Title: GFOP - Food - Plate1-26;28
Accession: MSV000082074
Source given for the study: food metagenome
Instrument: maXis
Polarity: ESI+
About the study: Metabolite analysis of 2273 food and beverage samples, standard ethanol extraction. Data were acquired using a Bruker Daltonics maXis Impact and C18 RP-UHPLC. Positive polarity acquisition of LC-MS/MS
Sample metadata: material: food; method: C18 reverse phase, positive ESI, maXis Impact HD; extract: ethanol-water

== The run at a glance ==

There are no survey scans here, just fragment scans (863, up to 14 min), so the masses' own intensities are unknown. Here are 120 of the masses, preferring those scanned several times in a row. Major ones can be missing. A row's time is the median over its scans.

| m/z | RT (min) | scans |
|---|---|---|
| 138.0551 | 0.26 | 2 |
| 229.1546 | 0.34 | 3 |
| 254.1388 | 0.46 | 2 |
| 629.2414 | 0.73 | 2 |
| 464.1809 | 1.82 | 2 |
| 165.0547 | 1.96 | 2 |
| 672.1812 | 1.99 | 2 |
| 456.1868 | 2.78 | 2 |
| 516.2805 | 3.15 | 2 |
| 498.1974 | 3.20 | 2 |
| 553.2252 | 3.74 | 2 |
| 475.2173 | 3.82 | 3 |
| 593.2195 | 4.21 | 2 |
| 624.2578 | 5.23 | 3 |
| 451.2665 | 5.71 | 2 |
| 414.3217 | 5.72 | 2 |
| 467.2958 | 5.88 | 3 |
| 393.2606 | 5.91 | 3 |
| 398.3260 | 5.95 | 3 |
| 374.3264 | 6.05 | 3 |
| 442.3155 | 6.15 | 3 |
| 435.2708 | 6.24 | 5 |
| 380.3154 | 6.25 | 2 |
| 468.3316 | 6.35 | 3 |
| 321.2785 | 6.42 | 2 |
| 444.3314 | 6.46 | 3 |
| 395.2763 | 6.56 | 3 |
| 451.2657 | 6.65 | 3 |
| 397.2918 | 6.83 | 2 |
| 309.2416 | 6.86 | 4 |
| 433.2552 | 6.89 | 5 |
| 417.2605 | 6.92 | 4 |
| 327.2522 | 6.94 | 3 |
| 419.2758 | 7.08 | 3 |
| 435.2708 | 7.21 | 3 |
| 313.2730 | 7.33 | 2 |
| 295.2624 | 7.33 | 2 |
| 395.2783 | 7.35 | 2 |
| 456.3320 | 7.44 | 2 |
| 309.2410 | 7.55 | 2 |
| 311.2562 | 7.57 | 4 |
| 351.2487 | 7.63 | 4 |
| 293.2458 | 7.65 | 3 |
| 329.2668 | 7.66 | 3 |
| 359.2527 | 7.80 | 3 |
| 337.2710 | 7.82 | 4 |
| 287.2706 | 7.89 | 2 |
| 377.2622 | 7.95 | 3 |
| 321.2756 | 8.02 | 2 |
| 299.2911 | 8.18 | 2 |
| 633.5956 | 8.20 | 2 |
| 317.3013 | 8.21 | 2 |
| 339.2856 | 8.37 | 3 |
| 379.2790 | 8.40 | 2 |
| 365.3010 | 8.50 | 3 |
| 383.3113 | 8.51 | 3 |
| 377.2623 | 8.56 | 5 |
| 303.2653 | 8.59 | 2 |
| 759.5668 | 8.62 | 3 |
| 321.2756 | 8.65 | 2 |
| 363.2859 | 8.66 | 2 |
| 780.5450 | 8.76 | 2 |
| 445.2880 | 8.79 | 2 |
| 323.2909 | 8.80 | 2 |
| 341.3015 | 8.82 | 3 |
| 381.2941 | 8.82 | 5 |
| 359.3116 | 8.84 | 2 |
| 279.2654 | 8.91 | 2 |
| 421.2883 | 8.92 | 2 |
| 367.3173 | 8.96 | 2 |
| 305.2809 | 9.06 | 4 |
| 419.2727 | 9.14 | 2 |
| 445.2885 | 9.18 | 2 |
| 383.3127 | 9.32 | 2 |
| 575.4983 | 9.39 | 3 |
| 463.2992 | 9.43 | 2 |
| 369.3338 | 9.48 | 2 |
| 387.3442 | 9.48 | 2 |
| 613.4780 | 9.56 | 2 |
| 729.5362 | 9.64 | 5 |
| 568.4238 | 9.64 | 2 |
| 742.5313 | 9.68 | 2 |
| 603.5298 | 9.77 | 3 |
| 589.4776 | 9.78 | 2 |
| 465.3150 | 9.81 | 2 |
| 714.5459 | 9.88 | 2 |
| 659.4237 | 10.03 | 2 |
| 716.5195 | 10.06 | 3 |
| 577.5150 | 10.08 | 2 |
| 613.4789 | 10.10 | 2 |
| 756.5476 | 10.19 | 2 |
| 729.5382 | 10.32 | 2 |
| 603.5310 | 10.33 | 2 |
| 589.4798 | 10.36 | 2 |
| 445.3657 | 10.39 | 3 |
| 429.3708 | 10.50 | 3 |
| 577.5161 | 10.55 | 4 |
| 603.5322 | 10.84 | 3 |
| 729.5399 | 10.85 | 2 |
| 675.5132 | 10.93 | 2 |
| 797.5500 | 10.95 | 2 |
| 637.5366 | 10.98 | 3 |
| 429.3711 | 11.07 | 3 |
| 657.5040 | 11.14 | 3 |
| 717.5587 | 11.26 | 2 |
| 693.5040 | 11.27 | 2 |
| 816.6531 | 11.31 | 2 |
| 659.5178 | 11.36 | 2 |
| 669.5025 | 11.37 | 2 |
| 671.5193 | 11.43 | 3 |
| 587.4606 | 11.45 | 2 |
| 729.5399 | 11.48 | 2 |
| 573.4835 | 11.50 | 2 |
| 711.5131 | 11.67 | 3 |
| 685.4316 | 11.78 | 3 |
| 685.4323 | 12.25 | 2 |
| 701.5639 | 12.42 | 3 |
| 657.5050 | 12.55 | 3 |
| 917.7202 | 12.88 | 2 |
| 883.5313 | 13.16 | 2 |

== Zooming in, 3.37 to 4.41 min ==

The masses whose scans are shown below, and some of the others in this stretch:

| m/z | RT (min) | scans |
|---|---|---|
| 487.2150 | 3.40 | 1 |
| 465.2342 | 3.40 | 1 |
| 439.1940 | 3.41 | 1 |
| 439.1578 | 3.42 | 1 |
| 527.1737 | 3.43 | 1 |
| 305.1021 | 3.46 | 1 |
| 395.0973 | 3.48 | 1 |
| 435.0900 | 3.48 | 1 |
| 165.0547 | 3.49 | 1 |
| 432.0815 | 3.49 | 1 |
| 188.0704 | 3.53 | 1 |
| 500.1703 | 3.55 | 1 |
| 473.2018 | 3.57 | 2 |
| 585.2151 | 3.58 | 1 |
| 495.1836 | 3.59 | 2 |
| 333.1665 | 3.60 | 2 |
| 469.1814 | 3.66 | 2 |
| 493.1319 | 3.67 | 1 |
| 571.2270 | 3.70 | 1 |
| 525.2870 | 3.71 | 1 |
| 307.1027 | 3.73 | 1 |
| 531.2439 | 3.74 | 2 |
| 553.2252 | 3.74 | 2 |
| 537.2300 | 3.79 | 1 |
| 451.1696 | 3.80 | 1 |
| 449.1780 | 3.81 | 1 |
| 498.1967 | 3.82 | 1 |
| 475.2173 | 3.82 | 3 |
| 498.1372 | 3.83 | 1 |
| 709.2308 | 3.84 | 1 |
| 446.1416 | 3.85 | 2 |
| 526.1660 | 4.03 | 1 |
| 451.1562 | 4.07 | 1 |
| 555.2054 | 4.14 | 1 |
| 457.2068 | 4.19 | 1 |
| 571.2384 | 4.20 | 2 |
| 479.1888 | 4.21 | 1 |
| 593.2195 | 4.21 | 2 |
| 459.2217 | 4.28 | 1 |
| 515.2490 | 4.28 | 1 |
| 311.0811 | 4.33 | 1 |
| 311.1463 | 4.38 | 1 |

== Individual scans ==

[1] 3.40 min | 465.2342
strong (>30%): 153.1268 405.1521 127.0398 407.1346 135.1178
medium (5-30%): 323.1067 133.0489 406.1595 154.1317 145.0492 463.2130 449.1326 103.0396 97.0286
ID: Best ion formula, uncertain: C21H37O11+. A better scan would help confirm this. Estimated probability 0.88.

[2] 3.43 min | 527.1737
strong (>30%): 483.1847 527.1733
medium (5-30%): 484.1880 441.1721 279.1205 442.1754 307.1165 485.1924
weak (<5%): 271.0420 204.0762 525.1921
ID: Ion C22H32NaO13+, likely [M+Na]+ of C22H32O13; structure open. Estimated probability 0.98.

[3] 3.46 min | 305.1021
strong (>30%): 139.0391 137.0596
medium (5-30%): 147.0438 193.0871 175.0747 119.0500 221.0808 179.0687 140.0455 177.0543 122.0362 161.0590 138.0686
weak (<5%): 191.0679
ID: Tentatively Symplocosidin, COc1cc(C2Oc3cc(O)cc(O)c3CC2O)ccc1O (C16H16O6, [M+H]+). Estimated probability 0.57.
Structure candidates for C16H16O6 [M+H]+, most likely first:
Symplocosidin, COc1cc(C2Oc3cc(O)cc(O)c3CC2O)ccc1O: 0.57
4'-O-Methylcatechin, COc1ccc(C2Oc3cc(O)cc(O)c3CC2O)cc1O: 0.10
none of these: 0.33

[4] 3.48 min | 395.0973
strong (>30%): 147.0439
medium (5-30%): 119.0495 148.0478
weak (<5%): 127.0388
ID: Best ion formula, uncertain: C18H19O10+. Estimated probability 0.85.

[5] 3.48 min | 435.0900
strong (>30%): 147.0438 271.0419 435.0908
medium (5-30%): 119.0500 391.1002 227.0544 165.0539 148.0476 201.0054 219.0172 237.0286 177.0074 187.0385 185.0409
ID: Ion C18H20NaO11+, likely [M+Na]+ of C18H20O11; structure open. Estimated probability 0.98.

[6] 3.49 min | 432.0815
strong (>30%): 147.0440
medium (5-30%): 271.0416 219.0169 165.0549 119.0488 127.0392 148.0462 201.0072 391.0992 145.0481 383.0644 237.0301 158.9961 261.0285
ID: Ranked ion formulas (unconfirmed): C15H19N3O10P+ 0.16. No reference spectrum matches.

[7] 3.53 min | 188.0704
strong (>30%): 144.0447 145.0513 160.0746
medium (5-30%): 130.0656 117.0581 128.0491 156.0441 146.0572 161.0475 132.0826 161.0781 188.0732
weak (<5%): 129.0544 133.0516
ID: The ion is C11H10NO2+. Estimated probability 1.00.

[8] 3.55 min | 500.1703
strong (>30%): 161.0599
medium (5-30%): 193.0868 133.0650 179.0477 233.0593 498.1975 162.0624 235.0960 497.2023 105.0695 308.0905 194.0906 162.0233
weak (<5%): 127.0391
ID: Ion C21H30N3O9S+, likely [M+H]+ of C21H29N3O9S; structure open. Estimated probability 0.97.
Structure candidates for C21H29N3O9S [M+H]+, most likely first:
S-sinapylglutathione, COc1cc(C=CCSCC(NC(=O)CCC(N)C(=O)O)C(=O)NCC(=O)O)cc(OC)c1O: 0.43
sinapyl-glutathione, COc1cc(C=CCNC(CCC(=O)NC(CS)C(=O)NCC(=O)O)C(=O)O)cc(OC)c1O: 0.06
none of these: 0.51

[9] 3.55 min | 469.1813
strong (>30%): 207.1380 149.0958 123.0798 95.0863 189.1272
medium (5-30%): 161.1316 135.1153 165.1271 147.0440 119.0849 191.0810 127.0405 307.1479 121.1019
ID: Best ion formula, uncertain: C21H29N2O10+. A better scan would help confirm this. Estimated probability 0.80.

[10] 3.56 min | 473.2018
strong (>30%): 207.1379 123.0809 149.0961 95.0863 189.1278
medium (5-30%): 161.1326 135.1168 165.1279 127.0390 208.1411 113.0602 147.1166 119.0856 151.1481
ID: The ion is C22H33O11+. Estimated probability 0.99.

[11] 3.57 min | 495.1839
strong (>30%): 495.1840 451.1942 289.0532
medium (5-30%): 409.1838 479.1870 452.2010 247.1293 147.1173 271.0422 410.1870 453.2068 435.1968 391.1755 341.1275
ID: Neutral losses: CO2 to 451.1942, C3H2O3 to 409.1838. Ion C22H32NaO11+, likely [M+Na]+ of C22H32O11; structure open. Estimated probability 0.90.

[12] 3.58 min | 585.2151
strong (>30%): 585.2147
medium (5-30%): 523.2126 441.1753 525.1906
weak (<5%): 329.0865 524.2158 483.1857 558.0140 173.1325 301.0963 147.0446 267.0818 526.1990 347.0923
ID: Neutral losses: C2H4O2 to 525.1906. Ranked ion formulas (unconfirmed): C25H38NaO14+ 0.12. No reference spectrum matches.

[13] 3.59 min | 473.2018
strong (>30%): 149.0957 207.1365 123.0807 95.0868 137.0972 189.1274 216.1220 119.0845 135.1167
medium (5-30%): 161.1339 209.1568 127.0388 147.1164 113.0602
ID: Elutes with scan 11, and the two masses fit one molecule, C22H32O11, as [M+Na]+ there and [M+H]+ here. The ion is then C22H33O11+.

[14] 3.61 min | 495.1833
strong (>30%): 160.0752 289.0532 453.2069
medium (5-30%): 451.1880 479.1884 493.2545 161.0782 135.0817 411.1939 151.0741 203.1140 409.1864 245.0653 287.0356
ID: The ion is C22H32NaO11+. A better scan would help confirm this. Much of the strong signal is not assigned to this ion.

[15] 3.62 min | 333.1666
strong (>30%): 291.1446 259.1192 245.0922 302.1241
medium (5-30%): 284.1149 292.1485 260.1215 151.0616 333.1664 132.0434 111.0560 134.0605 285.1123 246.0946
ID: Neutral losses: CH5N to 302.1241. Assigned product ions: 302.1241 C14H16N5O3+, 291.1446 C14H19N4O3+, 284.1149 C14H14N5O2+, 259.1192 C13H15N4O2+, 245.0922 C13H13N2O3+, 151.0616 C6H7N4O+. Ion C15H21N6O3+, likely [M+H]+ of C15H20N6O3; structure open. Estimated probability 0.71.

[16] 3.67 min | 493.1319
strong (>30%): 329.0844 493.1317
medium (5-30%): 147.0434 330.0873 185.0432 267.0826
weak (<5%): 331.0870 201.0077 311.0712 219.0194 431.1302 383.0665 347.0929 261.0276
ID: Ion C21H26NaO12+, likely [M+Na]+ of C21H26O12; structure open. Estimated probability 0.96.
Structure candidates for C21H26O12 [M+Na]+, most likely first:
CC(O)(CC(=O)O)CC(=O)OCC1OC(OC(=O)C=Cc2ccc(O)cc2)C(O)C(O)C1O (in silico): 0.07
CC(O)(CC(=O)O)CC(=O)OCC1OC(Oc2ccc(C=CC(=O)O)cc2)C(O)C(O)C1O (in silico): 0.04
none of these: 0.89

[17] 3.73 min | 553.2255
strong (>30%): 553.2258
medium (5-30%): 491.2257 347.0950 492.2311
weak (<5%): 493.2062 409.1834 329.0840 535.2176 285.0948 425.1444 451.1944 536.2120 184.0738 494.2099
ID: Peaks explained: 535.2176 C25H36NaO11+, 491.2257 C24H36NaO9+. Ion C25H38NaO12+, likely [M+Na]+ of C25H38O12; structure open. Estimated probability 0.94.
Structure candidates for C25H38O12 [M+Na]+, most likely first:
CC1=CC(=O)CC(C)(C)C1(O)C=CC(C)OC1OC(COC(=O)CC(C)(O)CC(=O)O)C(O)C(O)C1O: 0.36
none of these: 0.64

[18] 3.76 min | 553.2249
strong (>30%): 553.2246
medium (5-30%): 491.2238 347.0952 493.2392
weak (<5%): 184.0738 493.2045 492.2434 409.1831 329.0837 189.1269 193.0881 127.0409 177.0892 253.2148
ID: Neutral losses: C2H4O2 to 493.2045. Best ion formula, uncertain: C25H38NaO12+. Estimated probability 0.70.
Structure candidates for C25H38O12 [M+Na]+, most likely first:
CC1=CC(=O)CC(C)(C)C1(O)C=CC(C)OC1OC(COC(=O)CC(C)(O)CC(=O)O)C(O)C(O)C1O: 0.10
none of these: 0.90

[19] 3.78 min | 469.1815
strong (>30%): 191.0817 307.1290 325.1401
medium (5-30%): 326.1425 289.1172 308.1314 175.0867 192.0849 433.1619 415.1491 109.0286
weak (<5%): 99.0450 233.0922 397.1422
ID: Neutral losses: C6H10O5 to 307.1290, C6H12O6 to 289.1172. Best ion formula, uncertain: C21H29N2O10+. Estimated probability 0.85.

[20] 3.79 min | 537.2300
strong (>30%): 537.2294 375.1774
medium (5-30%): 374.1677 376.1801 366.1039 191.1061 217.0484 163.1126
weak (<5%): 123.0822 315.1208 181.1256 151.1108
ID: Assigned product ions: 315.1208 C16H20NaO5+, 163.1126 C11H15O+. Ion C25H38NaO11+, likely [M+Na]+ of C25H38O11; structure open. Estimated probability 0.94.

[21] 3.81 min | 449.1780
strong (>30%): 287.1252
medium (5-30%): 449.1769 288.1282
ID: Ion C21H30NaO9+, likely [M+Na]+ of C21H30O9; structure open. Estimated probability 0.93.

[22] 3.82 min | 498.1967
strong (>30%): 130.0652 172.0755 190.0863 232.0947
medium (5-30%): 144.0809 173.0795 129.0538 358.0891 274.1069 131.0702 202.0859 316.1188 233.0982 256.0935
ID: Ranked ion formulas (unconfirmed): C23H32NO11+ 0.22. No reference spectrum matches.

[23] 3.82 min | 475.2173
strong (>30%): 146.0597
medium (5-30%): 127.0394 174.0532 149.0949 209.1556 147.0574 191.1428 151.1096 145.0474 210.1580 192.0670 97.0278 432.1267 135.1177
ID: The ion is C22H35O11+. A better scan would help confirm this. Much of the strong signal is not assigned to this ion.

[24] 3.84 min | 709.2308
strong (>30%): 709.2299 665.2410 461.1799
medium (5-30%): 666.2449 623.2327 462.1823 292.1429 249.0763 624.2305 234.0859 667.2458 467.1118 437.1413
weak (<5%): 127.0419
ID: Neutral losses: CO2 to 665.2410, C3H2O3 to 623.2327. Assigned ions: 665.2410 C30H42NaO15+, 467.1118 C19H24NaO12+, 249.0763 C13H13O5+. Ion C31H42NaO17+, likely [M+Na]+ of C31H42O17; structure open. Estimated probability 0.80.
Structure candidates for C31H42O17 [M+Na]+, most likely first:
COc1cc(CCCO)cc(OC)c1OC(CO)C(O)c1cc(OC)c(OC2OC(COC(=O)CC(=O)O)C(O)C(O)C2O)c(OC)c1 (in silico): 0.10
none of these: 0.90

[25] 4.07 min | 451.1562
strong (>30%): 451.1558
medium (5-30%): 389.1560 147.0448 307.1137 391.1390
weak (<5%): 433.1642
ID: Neutral losses: C2H4O2 to 391.1390. Fragment formulas: 389.1560 C19H26NaO7+, 307.1137 C14H20NaO6+, 147.0448 C9H7O2+. Best ion formula, uncertain: C20H28NaO10+. Estimated probability 0.63.

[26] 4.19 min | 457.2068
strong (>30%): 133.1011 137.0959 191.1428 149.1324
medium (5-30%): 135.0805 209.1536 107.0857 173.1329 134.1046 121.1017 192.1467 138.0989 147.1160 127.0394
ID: The ion is C22H33O10+. Estimated probability 1.00.

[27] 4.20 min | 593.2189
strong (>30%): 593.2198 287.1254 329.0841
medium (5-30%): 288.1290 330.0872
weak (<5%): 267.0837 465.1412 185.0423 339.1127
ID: Ion C27H38NaO13+, likely [M+Na]+ of C27H38O13; structure open. Estimated probability 0.99.

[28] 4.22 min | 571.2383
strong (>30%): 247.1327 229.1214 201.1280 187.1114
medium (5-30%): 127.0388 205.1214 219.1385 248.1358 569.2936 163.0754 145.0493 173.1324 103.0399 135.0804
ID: Appears at about the same time as scan 27, and together they fit one molecule, C27H38O13, as [M+Na]+ there and [M+H]+ here. So this ion is probably C27H39O13+.
Structure candidates for C27H38O13 [M+H]+, most likely first:
CC(C=CC1(O)C(C)=CC(=O)CC1(C)C)=CC(=O)OC(C)(CC(=O)O)CC(=O)OC1OC(CO)C(O)C(O)C1O (in silico): 0.11
CC(C=CC1C(C)=CC(=O)CC1(C)C(=O)O)=CCOC1OC(COC(=O)CC(C)(O)CC(=O)O)C(O)C(O)C1O (in silico): 0.04
none of these: 0.85

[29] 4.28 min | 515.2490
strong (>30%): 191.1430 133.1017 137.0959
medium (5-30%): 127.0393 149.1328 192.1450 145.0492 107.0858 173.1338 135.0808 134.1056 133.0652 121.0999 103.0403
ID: Fragments: 191.1430 C13H19O+, 149.1328 C11H17+, 137.0959 C9H13O+, 133.1017 C10H13+. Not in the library, but it fragments like a known compound (CC1=C(C=CC(C)OC2OC(CO)C(O)C(O)C2OC2OCC(O)(CO)C2O)C(C)(C)CC(=O)C1) offset by +12.0000 = +C. That gives C25H38O11 ([M+H]+). The formula is firmer than the structure.

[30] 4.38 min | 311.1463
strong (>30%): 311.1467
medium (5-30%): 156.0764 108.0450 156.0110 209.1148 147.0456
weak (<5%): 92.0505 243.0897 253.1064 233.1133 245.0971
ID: Best ion formula, uncertain: C16H23O6+. A better scan would help confirm this.

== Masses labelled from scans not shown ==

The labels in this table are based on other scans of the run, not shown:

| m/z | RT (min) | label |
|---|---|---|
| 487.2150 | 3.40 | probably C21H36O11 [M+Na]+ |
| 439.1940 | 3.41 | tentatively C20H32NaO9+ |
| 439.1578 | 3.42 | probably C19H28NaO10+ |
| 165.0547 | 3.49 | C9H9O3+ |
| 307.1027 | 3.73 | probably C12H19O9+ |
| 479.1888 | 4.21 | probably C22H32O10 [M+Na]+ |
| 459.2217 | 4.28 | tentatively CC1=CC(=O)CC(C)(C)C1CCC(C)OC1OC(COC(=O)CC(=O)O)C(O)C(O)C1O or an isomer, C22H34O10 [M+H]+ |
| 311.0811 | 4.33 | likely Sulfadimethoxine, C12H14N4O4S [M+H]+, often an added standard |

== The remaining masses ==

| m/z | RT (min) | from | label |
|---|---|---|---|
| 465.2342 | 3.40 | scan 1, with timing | probably [M+H]+ of the molecule that gives 487.2150 (C21H36O11) |
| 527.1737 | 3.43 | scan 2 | probably C22H32O13 [M+Na]+ |
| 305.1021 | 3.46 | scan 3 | tentatively Symplocosidin, C16H16O6 [M+H]+ |
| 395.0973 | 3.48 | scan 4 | tentatively C18H19O10+ |
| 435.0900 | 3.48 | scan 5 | probably C18H20O11 [M+Na]+ |
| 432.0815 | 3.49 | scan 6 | unknown |
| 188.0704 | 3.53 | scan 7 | C11H10NO2+ |
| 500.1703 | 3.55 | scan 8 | probably C21H29N3O9S [M+H]+ |
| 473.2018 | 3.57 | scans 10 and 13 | probably C22H32O11 [M+H]+ |
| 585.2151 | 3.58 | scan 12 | unknown |
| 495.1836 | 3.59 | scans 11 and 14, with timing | probably [M+Na]+ of the molecule that gives 473.2018 (C22H32O11) |
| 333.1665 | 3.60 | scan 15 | probably C15H20N6O3 [M+H]+ |
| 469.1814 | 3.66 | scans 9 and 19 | tentatively C21H29N2O10+ |
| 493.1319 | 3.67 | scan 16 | probably C21H26O12 [M+Na]+ |
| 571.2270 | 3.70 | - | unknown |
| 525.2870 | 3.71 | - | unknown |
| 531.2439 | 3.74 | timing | probably [M+H]+ of the molecule that gives 553.2252 (C25H38O12) |
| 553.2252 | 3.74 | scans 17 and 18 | probably C25H38O12 [M+Na]+ |
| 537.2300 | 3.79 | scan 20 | probably C25H38O11 [M+Na]+ |
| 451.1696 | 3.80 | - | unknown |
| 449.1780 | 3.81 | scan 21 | probably C21H30O9 [M+Na]+ |
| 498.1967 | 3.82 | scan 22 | unknown |
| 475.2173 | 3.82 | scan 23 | probably C22H35O11+ (the spectrum may be mixed) |
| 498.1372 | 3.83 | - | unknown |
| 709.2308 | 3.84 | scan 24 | probably C31H42O17 [M+Na]+ |
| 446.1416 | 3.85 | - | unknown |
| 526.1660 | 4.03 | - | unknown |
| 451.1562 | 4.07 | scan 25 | tentatively C20H28NaO10+ |
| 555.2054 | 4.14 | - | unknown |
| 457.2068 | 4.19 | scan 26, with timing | probably [M+H]+ of the molecule that gives 479.1888 (C22H32O10) |
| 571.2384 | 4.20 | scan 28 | probably C27H38O13 [M+H]+ |
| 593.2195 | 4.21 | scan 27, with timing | probably [M+Na]+ of the molecule that gives 571.2384 (C27H38O13) |
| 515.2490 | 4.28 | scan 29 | probably C25H38O11 [M+H]+ |
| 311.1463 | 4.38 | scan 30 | tentatively C16H23O6+ |

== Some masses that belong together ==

- At 3.40 min, 2 masses probably come from one molecule, C21H36O11: 487.2150 [M+Na]+ and 465.2342 [M+H]+.
- At 3.57 min, 2 masses probably come from one molecule, C22H32O11: 473.2018 [M+H]+ and 495.1836 [M+Na]+.
- At 3.74 min, 2 masses probably come from one molecule, C25H38O12: 553.2252 [M+Na]+ and 531.2439 [M+H]+.
- At 4.20 min, 2 masses probably come from one molecule, C27H38O13: 571.2384 [M+H]+ and 593.2195 [M+Na]+.
- At 4.21 min, 2 masses probably come from one molecule, C22H32O10: 479.1888 [M+Na]+ and 457.2068 [M+H]+.